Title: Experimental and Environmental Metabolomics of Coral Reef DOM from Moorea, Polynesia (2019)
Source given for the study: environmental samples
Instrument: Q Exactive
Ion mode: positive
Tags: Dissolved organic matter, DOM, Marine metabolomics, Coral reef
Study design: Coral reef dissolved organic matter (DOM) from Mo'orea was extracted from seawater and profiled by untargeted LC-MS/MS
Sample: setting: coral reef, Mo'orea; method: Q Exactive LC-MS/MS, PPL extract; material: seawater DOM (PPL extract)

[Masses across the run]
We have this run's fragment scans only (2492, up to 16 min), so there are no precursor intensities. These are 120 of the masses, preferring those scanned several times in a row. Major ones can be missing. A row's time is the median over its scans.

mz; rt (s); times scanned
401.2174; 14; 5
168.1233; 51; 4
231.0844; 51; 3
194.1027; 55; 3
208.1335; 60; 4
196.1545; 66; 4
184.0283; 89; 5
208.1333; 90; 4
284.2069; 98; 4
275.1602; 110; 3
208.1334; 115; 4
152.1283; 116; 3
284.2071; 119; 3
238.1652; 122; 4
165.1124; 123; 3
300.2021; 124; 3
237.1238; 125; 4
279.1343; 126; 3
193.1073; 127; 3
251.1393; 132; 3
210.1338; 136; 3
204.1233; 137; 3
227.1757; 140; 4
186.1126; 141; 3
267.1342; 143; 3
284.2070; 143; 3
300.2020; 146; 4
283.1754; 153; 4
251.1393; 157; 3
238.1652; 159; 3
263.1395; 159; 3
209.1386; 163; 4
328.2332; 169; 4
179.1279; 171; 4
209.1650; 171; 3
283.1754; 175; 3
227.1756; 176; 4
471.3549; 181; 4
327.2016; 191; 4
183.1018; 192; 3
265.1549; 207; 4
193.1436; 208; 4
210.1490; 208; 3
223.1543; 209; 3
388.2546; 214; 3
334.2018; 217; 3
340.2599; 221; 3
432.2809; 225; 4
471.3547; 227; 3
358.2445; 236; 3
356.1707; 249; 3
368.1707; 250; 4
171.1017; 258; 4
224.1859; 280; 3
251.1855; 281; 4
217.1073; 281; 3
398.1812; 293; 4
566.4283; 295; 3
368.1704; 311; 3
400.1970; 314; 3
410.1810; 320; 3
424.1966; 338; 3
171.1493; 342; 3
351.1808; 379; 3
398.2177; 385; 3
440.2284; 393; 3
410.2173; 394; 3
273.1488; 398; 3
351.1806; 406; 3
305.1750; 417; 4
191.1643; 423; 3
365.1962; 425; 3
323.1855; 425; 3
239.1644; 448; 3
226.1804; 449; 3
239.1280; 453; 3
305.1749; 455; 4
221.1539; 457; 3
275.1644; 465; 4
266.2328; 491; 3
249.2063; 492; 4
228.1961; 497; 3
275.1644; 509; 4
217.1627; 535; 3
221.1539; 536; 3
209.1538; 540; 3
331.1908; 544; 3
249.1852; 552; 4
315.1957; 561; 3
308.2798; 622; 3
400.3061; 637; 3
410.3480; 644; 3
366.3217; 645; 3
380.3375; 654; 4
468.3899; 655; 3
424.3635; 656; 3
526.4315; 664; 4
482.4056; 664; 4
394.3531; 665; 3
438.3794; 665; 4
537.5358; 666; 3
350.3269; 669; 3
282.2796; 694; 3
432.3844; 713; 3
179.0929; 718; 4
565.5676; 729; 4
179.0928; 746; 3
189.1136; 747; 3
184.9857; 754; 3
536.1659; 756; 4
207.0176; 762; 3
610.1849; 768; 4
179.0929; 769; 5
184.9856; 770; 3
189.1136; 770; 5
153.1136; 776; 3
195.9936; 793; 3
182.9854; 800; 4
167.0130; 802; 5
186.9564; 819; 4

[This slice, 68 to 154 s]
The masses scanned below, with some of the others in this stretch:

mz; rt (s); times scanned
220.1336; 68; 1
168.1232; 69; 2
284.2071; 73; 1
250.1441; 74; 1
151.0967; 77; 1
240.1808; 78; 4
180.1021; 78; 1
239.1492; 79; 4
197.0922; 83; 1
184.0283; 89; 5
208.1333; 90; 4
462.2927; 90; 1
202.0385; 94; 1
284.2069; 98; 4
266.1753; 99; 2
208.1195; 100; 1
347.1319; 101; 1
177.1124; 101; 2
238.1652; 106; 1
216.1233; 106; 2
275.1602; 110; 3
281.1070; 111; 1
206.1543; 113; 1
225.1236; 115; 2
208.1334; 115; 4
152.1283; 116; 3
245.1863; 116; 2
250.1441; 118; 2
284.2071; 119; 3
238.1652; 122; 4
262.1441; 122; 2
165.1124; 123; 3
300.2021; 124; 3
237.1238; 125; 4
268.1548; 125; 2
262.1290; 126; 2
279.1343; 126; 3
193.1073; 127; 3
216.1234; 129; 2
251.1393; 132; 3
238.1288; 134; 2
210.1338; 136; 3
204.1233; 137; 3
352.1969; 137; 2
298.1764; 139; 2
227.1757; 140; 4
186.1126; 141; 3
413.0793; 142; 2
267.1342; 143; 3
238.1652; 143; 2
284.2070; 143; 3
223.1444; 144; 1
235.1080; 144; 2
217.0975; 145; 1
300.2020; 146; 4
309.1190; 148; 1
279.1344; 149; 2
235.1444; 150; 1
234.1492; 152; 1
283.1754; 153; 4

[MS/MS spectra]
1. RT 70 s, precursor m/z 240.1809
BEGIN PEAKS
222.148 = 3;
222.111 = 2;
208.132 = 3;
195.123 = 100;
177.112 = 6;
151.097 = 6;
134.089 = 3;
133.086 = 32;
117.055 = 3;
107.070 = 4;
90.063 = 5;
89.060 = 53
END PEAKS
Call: [M+NH4]+ of C10H22O5, probably 3,6,9,12-Tetraoxatetradecan-1-ol, CCOCCOCCOCCOCCO.
Ranked candidates for C10H22O5 [M+NH4]+: 3,6,9,12-Tetraoxatetradecan-1-ol, CCOCCOCCOCCOCCO, p=73%; other, p=27%
Fragment ions: 89.060 = C4H9O2+; 107.070 = C4H11O3+ from *OCCOCCO; 151.097 = C6H15O4+ from *OCCOCCOCCO; 177.112 = C8H17O4+; 195.123 = C8H19O5+ (C2H7N lost)

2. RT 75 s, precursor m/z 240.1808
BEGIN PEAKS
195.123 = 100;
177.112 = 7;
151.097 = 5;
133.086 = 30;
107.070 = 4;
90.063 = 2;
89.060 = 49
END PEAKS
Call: [M+NH4]+ of C10H22O5, probably 3,6,9,12-Tetraoxatetradecan-1-ol, CCOCCOCCOCCOCCO. Likely class: Organooxygen compounds.
Ranked candidates for C10H22O5 [M+NH4]+: 3,6,9,12-Tetraoxatetradecan-1-ol, CCOCCOCCOCCOCCO, p=73%; other, p=27%
Fragment ions: 89.060 = C4H9O2+; 151.097 = C6H15O4+ from *OCCOCCOCCO; 177.112 = C8H17O4+; 195.123 = C8H19O5+ (C2H7N lost)

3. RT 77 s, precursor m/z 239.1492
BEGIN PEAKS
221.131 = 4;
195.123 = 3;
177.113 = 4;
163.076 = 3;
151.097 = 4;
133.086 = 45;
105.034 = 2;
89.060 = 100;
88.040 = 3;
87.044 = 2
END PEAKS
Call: [M+H]+ of C10H22O6, probably pentaethylene glycol, OCCOCCOCCOCCOCCO. Likely class: Organooxygen compounds.
Ranked candidates for C10H22O6 [M+H]+: pentaethylene glycol, OCCOCCOCCOCCOCCO, p=84%; other, p=16%
Fragment ions: 89.060 = C4H9O2+ from *CCOCCO

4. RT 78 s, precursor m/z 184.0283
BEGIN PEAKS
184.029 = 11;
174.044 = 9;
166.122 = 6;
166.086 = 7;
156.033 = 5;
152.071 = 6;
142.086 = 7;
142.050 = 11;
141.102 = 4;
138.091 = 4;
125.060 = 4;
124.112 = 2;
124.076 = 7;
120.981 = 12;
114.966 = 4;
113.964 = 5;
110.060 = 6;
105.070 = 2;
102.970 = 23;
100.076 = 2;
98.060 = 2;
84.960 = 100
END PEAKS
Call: Unknown.

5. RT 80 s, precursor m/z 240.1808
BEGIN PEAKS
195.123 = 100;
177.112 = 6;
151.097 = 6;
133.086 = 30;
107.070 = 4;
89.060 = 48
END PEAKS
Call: [M+NH4]+ of C10H22O5, probably 3,6,9,12-Tetraoxatetradecan-1-ol, CCOCCOCCOCCOCCO. Likely class: Organooxygen compounds.
Ranked candidates for C10H22O5 [M+NH4]+: 3,6,9,12-Tetraoxatetradecan-1-ol, CCOCCOCCOCCOCCO, p=73%; other, p=27%
Fragment ions: 89.060 = C4H9O2+; 107.070 = C4H11O3+ from *OCCOCCO; 151.097 = C6H15O4+ from *OCCOCCOCCO; 177.112 = C8H17O4+; 195.123 = C8H19O5+ (C2H7N lost)

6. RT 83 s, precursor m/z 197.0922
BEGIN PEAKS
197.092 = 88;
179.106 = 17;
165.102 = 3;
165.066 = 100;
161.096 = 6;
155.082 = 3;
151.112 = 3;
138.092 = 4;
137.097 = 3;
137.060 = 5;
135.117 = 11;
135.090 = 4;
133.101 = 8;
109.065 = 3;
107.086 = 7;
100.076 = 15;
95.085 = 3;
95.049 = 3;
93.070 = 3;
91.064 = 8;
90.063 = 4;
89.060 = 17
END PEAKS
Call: Best ion formula, uncertain: C9H13N2O3+. May be an in-source fragment.
Fragment ions: 89.060 = C4H9O2+ (C5H4N2O lost); 100.076 = C5H10NO+ (C4H3NO2 lost); 107.086 = C8H11+ (CH2N2O3 lost); 137.060 = C8H9O2+ (CH4N2O lost); 165.066 = C8H9N2O2+ (CH4O lost); 197.092 = C9H13N2O3+ (precursor)

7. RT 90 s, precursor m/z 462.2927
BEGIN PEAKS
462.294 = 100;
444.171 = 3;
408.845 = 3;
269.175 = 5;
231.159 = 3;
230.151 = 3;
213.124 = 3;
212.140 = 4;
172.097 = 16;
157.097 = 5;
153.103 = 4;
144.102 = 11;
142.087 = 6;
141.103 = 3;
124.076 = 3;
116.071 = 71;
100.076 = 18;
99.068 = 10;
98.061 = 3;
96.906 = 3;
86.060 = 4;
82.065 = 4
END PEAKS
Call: Fragments with one fitting formula: 172.097 C8H14NO3+, 157.097 C7H13N2O2+, 144.102 C7H14NO2+, 142.087 C7H12NO2+, 116.071 C5H10NO2+, 100.076 C5H10NO+, 86.060 C4H8NO+, 82.065 C5H8N+. Formula candidates: C20H40N5O7+, score 0.18.

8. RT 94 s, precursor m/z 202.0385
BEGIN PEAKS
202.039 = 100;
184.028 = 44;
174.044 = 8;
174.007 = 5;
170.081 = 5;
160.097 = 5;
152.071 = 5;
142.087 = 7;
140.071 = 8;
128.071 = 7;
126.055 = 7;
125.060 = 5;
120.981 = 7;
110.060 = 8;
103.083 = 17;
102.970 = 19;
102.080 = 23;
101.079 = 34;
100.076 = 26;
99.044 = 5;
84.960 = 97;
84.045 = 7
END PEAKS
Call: Neutral losses: H2O to 184.028. Fragments with one fitting formula: 126.055 C6H8NO2+, 125.060 C7H9O2+, 110.060 C6H8NO+, 99.044 C5H7O2+, 84.045 C4H6NO+.

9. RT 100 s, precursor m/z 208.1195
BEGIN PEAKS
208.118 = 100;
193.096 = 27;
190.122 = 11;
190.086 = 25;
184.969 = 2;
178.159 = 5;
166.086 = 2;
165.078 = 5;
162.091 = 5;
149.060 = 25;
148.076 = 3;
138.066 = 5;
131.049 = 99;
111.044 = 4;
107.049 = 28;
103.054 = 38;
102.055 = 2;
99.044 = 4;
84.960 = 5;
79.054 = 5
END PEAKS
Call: Best ion formula, uncertain: C9H14N5O+. This spectrum alone may not be enough to confirm it.

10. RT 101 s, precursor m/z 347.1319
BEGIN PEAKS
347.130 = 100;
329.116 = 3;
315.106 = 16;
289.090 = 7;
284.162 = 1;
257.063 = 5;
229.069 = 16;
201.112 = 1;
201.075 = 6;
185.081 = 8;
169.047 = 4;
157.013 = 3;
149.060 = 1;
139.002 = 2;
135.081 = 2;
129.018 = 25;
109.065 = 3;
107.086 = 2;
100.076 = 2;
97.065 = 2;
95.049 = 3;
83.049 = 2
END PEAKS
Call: Best ion formula, uncertain: C13H24NaO9+.
Fragment ions: 83.049 = C5H7O+; 95.049 = C6H7O+; 97.065 = C6H9O+; 107.086 = C8H11+; 109.065 = C7H9O+; 129.018 = C5H5O4+; 135.081 = C9H11O+; 149.060 = C9H9O2+; 157.013 = C6H5O5+; 169.047 = C6H10NaO4+ (C7H14O5 lost); 185.081 = C9H13O4+; 201.112 = C10H17O4+ (C3H7NaO5 lost); 229.069 = C8H14NaO6+ (C5H10O3 lost); 257.063 = C9H14NaO7+ (C4H10O2 lost); 289.090 = C10H18NaO8+ (C3H6O lost); 315.106 = C12H20NaO8+ (CH4O lost); 347.130 = C13H24NaO9+ (precursor)

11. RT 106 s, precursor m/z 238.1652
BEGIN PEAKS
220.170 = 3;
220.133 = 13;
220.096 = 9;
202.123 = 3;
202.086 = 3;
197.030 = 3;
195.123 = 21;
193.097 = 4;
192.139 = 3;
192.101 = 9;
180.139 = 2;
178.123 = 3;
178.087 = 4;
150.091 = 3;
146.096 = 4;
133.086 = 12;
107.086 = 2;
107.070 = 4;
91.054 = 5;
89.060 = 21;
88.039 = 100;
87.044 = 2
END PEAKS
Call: Ion C10H24NO5+, likely [M+H]+ of C10H23NO5; structure open.
Ranked candidates for C10H23NO5 [M+H]+: 2-[2-[2-[2-(2-aminoethoxy)ethoxy]ethoxy]ethoxy]ethanol, NCCOCCOCCOCCOCCO, p=27%; other, p=73%
Fragment ions: 88.039 = C3H6NO2+; 89.060 = C4H9O2+ (C6H15NO3 lost); 91.054 = C7H7+; 107.070 = C4H11O3+ (C6H13NO2 lost); 195.123 = C8H19O5+ (C2H5N lost)

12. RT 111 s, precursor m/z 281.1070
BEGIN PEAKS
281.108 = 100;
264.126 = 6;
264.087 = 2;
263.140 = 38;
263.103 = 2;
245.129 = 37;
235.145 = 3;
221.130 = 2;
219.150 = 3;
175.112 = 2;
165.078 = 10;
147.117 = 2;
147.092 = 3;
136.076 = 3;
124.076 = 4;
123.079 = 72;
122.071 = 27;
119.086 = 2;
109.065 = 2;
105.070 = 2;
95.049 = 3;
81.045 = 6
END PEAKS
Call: Ion C12H17N4O2S+, likely [M+H]+ of C12H16N4O2S; structure open.
Ranked candidates: Cc1ncc(Cn2c(C)c(CCO)sc2=O)c(N)n1 as [M+H]+, p=37%; Cc1ncc(C[n+]2csc(C(O)CO)c2C)c(N)n1 as [M]+, p=9%; other, p=54%
Fragment ions: 81.045 = C4H5N2+; 122.071 = C6H8N3+ (C6H9NO2S lost); 123.079 = C6H9N3+•; 136.076 = C8H10NO+ (C4H7N3OS lost); 165.078 = C7H9N4O+ (C5H8OS lost); 281.108 = C12H17N4O2S+ (precursor)

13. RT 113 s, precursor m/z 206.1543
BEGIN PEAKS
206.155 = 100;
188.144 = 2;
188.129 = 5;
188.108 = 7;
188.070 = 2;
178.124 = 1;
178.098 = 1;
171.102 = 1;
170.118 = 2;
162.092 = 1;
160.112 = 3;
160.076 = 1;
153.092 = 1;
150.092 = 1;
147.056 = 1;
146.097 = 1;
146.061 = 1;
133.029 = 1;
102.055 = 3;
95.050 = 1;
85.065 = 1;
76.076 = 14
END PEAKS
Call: Ion C13H20NO+, likely [M+H]+ of C13H19NO; structure open.

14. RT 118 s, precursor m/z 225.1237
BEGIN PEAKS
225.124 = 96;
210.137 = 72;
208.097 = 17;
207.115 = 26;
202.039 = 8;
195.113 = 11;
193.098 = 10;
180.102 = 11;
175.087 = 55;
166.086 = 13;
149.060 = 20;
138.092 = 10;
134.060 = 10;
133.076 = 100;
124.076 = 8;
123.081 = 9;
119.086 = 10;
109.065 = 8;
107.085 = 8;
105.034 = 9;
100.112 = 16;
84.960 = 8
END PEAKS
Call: Ion C11H17N2O3+, likely [M+H]+ of C11H16N2O3; structure open.
Fragment ions: 100.112 = C6H14N+ (C5H3NO3 lost); 105.034 = C7H5O+ (C4H12N2O2 lost); 107.085 = C8H11+ (C3H6N2O3 lost); 109.065 = C7H9O+ (C4H8N2O2 lost); 119.086 = C9H11+ (C2H6N2O3 lost); 123.081 = C8H11O+ (C3H6N2O2 lost); 124.076 = C7H10NO+ (C4H7NO2 lost); 133.076 = C8H9N2+ (C3H8O3 lost); 134.060 = C8H8NO+ (C3H9NO2 lost); 138.092 = C8H12NO+ (C3H5NO2 lost); 149.060 = C9H9O2+ (C2H8N2O lost); 166.086 = C9H12NO2+ (C2H5NO lost); 175.087 = C10H11N2O+; 180.102 = C10H14NO2+ (CH3NO lost); 193.098 = C10H13N2O2+ (CH4O lost); 195.113 = C10H15N2O2+ (CH2O lost); 208.097 = C11H14NO3+ (NH3 lost); 225.124 = C11H17N2O3+ (precursor)

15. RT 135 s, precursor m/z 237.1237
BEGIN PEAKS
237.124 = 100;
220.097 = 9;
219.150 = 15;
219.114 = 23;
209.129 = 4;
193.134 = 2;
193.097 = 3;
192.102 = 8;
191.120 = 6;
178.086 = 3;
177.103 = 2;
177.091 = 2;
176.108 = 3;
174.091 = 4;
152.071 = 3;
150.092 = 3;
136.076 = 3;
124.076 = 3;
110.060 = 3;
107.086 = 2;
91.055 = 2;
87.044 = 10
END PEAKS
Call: Ion formula C12H17N2O3+; adduct and structure open.
Fragment ions: 87.044 = C4H7O2+ (C8H10N2O lost); 91.055 = C7H7+ (C5H10N2O3 lost); 107.086 = C8H11+ (C4H6N2O3 lost); 110.060 = C6H8NO+ (C6H9NO2 lost); 124.076 = C7H10NO+ (C5H7NO2 lost); 136.076 = C8H10NO+ (C4H7NO2 lost); 150.092 = C9H12NO+ (C3H5NO2 lost); 152.071 = C8H10NO2+ (C4H7NO lost); 174.091 = C11H12NO+ (CH5NO2 lost); 176.108 = C11H14NO+ (CH3NO2 lost); 177.091 = C11H13O2+ (CH4N2O lost); 177.103 = C10H13N2O+ (C2H4O2 lost); 178.086 = C10H12NO2+ (C2H5NO lost); 192.102 = C11H14NO2+ (CH3NO lost); 193.097 = C10H13N2O2+ (C2H4O lost); 193.134 = C11H17N2O+ (CO2 lost); 209.129 = C11H17N2O2+ (CO lost); 219.114 = C12H15N2O2+ (H2O lost); 220.097 = C12H14NO3+ (NH3 lost); 237.124 = C12H17N2O3+ (precursor)

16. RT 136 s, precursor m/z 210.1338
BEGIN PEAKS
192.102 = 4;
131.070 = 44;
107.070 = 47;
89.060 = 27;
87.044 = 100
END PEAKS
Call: Ion formula C8H20NO5+; adduct and structure open.
Fragment ions: 87.044 = C4H7O2+; 89.060 = C4H9O2+ (C4H11NO3 lost); 107.070 = C4H11O3+ (C4H9NO2 lost); 131.070 = C6H11O3+

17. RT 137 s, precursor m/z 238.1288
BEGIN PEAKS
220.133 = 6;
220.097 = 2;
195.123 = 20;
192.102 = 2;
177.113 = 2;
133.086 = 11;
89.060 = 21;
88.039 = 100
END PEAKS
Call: Ion formula C9H20NO6+; adduct and structure open. Likely class: Carboxylic acids and derivatives.
Fragment ions: 88.039 = C3H6NO2+ (C6H14O4 lost); 89.060 = C4H9O2+ (C5H11NO4 lost); 195.123 = C8H19O5+ (HNCO lost)

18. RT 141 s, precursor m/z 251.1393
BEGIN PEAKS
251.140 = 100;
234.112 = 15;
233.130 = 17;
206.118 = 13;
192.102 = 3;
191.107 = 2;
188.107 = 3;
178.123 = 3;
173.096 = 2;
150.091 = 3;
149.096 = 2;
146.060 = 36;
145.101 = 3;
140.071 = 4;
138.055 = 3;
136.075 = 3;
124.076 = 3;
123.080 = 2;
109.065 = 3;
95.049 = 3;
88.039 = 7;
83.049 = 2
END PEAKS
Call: Ion formula C13H19N2O3+; adduct and structure open.
Fragment ions: 83.049 = C5H7O+ (C8H12N2O2 lost); 88.039 = C3H6NO2+ (C10H13NO lost); 95.049 = C6H7O+ (C7H12N2O2 lost); 109.065 = C7H9O+ (C6H10N2O2 lost); 123.080 = C8H11O+ (C5H8N2O2 lost); 124.076 = C7H10NO+ (C6H9NO2 lost); 136.075 = C8H10NO+ (C5H9NO2 lost); 138.055 = C7H8NO2+ (C6H11NO lost); 140.071 = C7H10NO2+ (C6H9NO lost); 146.060 = C9H8NO+ (C4H11NO2 lost); 149.096 = C10H13O+ (C3H6N2O2 lost); 150.091 = C9H12NO+ (C4H7NO2 lost); 173.096 = C12H13O+ (CH6N2O2 lost); 178.123 = C11H16NO+ (C2H3NO2 lost); 188.107 = C12H14NO+ (CH5NO2 lost); 191.107 = C12H15O2+ (CH4N2O lost); 192.102 = C11H14NO2+ (C2H5NO lost); 206.118 = C12H16NO2+ (CH3NO lost); 234.112 = C13H16NO3+ (NH3 lost); 251.140 = C13H19N2O3+ (precursor)

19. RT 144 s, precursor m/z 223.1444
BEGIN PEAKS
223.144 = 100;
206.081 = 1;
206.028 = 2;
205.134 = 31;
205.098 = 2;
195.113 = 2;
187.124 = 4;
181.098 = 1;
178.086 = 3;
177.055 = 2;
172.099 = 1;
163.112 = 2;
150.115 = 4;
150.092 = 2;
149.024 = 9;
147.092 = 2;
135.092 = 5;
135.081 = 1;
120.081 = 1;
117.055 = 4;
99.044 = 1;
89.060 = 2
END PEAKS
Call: Ion formula C12H19N2O2+; adduct and structure open.
Fragment ions: 99.044 = C5H7O2+ (C7H12N2 lost); 120.081 = C8H10N+ (C4H9NO2 lost); 135.081 = C9H11O+ (C3H8N2O lost); 135.092 = C8H11N2+ (C4H8O2 lost); 147.092 = C9H11N2+ (C3H8O2 lost); 150.092 = C9H12NO+ (C3H7NO lost); 150.115 = C9H14N2+•; 163.112 = C11H15O+ (CH4N2O lost); 178.086 = C10H12NO2+ (C2H7N lost); 181.098 = C9H13N2O2+ (C3H6 lost); 187.124 = C12H15N2+ (2 H2O lost); 195.113 = C10H15N2O2+ (C2H4 lost); 205.134 = C12H17N2O+ (H2O lost); 223.144 = C12H19N2O2+ (precursor)

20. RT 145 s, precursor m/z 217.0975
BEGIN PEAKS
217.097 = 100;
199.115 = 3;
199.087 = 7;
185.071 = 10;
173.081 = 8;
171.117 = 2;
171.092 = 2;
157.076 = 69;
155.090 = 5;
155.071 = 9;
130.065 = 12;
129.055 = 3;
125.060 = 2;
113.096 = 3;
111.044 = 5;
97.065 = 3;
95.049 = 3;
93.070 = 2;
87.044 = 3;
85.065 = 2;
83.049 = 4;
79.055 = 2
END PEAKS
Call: Ion formula C12H13N2O2+; adduct and structure open.
Fragment ions: 83.049 = C5H7O+ (C7H6N2O lost); 95.049 = C6H7O+ (C6H6N2O lost); 111.044 = C6H7O2+ (C6H6N2 lost); 130.065 = C9H8N+ (C3H5NO2 lost); 157.076 = C10H9N2+ (C2H4O2 lost); 185.071 = C11H9N2O+ (CH4O lost); 199.087 = C12H11N2O+ (H2O lost); 217.097 = C12H13N2O2+ (precursor)

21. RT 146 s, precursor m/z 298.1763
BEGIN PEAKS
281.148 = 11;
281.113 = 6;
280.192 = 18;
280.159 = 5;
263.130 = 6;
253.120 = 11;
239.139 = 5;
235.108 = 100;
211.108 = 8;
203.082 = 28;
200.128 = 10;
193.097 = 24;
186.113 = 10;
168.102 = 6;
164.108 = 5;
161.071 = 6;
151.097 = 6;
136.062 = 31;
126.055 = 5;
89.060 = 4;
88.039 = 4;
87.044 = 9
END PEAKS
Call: Best ion formula, uncertain: C14H24N3O4+.
Fragment ions: 87.044 = C4H7O2+; 88.039 = C3H6NO2+; 126.055 = C6H8NO2+ (C8H16N2O2 lost); 151.097 = C6H15O4+ (C8H9N3 lost); 161.071 = C9H9N2O+; 164.108 = C10H14NO+ (C4H10N2O3 lost); 168.102 = C9H14NO2+ (C5H10N2O2 lost); 186.113 = C9H16NO3+ (C5H8N2O lost); 193.097 = C10H13N2O2+ (C4H11NO2 lost); 200.128 = C10H18NO3+ (C4H6N2O lost); 203.082 = C11H11N2O2+; 211.108 = C10H15N2O3+ (C4H9NO lost); 235.108 = C12H15N2O3+; 239.139 = C12H19N2O3+ (C2H5NO lost)

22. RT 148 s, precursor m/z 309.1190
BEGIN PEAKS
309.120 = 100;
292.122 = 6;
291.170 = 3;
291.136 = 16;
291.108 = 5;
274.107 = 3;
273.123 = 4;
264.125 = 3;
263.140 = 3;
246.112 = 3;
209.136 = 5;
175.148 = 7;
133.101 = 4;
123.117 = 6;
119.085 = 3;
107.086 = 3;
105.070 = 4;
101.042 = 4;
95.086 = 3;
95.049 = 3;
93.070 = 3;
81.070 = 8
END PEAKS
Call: Neutral losses: H2O to 291.108. Fragments with one fitting formula: 119.085 C9H11+, 107.086 C8H11+, 105.070 C8H9+, 95.086 C7H11+, 95.049 C6H7O+, 93.070 C7H9+, 81.070 C6H9+.

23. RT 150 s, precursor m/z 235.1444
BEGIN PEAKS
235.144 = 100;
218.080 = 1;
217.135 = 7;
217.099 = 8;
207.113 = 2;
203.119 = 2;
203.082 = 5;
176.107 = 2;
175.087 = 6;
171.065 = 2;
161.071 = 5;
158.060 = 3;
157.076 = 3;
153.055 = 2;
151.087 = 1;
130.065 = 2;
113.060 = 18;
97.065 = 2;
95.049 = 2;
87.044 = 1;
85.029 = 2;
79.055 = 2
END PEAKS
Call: Ion formula C13H19N2O2+; adduct and structure open.
Fragment ions: 79.055 = C6H7+ (C7H12N2O2 lost); 85.029 = C4H5O2+ (C9H14N2 lost); 87.044 = C4H7O2+ (C9H12N2 lost); 95.049 = C6H7O+ (C7H12N2O lost); 97.065 = C6H9O+ (C7H10N2O lost); 113.060 = C6H9O2+ (C7H10N2 lost); 130.065 = C9H8N+ (C4H11NO2 lost); 151.087 = C8H11N2O+ (C5H8O lost); 157.076 = C10H9N2+; 158.060 = C10H8NO+; 161.071 = C9H9N2O+ (C4H10O lost); 175.087 = C10H11N2O+ (C3H8O lost); 176.107 = C11H14NO+ (C2H5NO lost); 203.119 = C12H15N2O+ (CH4O lost); 207.113 = C11H15N2O2+ (C2H4 lost); 217.135 = C13H17N2O+ (H2O lost); 235.144 = C13H19N2O2+ (precursor)

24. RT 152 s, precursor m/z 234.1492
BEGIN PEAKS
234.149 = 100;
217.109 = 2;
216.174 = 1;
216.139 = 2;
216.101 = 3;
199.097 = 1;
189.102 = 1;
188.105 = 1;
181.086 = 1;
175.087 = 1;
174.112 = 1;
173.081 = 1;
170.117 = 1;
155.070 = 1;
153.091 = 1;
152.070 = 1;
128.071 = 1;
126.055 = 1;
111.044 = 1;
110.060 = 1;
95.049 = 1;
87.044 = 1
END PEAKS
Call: Ion formula C14H20NO2+; adduct and structure open. This scan alone may not settle the call.
Fragment ions: 87.044 = C4H7O2+ (C10H13N lost); 95.049 = C6H7O+ (C8H13NO lost); 110.060 = C6H8NO+ (C8H12O lost); 111.044 = C6H7O2+ (C8H13N lost); 126.055 = C6H8NO2+ (C8H12 lost); 128.071 = C6H10NO2+ (C8H10 lost); 152.070 = C8H10NO2+ (C6H10 lost); 153.091 = C9H13O2+ (C5H7N lost); 170.117 = C9H16NO2+ (C5H4 lost); 216.139 = C14H18NO+ (H2O lost); 234.149 = C14H20NO2+ (precursor)

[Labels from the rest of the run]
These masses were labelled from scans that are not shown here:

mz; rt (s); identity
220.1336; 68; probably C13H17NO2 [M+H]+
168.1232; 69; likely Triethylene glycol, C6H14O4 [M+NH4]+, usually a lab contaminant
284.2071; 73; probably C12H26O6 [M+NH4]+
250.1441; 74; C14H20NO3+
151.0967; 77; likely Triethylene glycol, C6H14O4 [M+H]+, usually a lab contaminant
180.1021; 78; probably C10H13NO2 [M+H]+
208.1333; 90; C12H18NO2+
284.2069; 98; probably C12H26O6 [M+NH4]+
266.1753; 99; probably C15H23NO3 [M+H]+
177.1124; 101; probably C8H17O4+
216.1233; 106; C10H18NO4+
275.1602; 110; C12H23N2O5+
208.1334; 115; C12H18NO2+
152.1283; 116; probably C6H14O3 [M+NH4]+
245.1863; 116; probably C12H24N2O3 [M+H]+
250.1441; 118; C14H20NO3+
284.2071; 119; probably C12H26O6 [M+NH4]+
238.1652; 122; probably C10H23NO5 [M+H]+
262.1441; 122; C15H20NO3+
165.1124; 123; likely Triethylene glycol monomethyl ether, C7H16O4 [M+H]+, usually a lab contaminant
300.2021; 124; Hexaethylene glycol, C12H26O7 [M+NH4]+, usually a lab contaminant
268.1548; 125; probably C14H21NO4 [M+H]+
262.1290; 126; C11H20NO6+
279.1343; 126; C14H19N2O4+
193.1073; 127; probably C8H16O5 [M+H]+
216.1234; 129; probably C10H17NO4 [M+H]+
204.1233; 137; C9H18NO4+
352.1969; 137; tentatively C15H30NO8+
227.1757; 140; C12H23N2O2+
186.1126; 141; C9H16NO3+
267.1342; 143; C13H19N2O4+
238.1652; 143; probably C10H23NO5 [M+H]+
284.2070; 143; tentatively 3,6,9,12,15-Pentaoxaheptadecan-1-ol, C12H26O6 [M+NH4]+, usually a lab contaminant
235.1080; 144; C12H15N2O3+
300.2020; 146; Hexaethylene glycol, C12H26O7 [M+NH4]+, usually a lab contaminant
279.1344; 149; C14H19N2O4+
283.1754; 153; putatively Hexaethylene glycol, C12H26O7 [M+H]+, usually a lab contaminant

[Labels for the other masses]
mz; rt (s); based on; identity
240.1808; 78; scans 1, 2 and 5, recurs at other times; likely 3,6,9,12-Tetraoxatetradecan-1-ol, C10H22O5 [M+NH4]+, usually a lab contaminant (perhaps background, or a peak's tail)
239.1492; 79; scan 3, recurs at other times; likely pentaethylene glycol, C10H22O6 [M+H]+, usually a lab contaminant (perhaps background, or a peak's tail)
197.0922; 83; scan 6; tentatively C9H13N2O3+
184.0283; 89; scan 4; unassigned
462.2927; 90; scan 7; unassigned
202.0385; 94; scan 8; unassigned
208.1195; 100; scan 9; tentatively C9H14N5O+
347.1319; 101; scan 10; tentatively C13H24NaO9+
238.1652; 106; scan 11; probably C10H23NO5 [M+H]+
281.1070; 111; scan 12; probably C12H16N4O2S [M+H]+
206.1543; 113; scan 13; probably C13H19NO [M+H]+
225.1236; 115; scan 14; probably C11H16N2O3 [M+H]+
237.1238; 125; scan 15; C12H17N2O3+
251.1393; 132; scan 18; C13H19N2O3+
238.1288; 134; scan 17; C9H20NO6+
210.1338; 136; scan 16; C8H20NO5+
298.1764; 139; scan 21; tentatively C14H24N3O4+
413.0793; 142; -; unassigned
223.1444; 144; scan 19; C12H19N2O2+
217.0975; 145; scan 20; C12H13N2O2+
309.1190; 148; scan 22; unassigned
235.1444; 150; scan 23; C13H19N2O2+
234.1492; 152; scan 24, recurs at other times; probably C14H20NO2+ (perhaps background, or a peak's tail)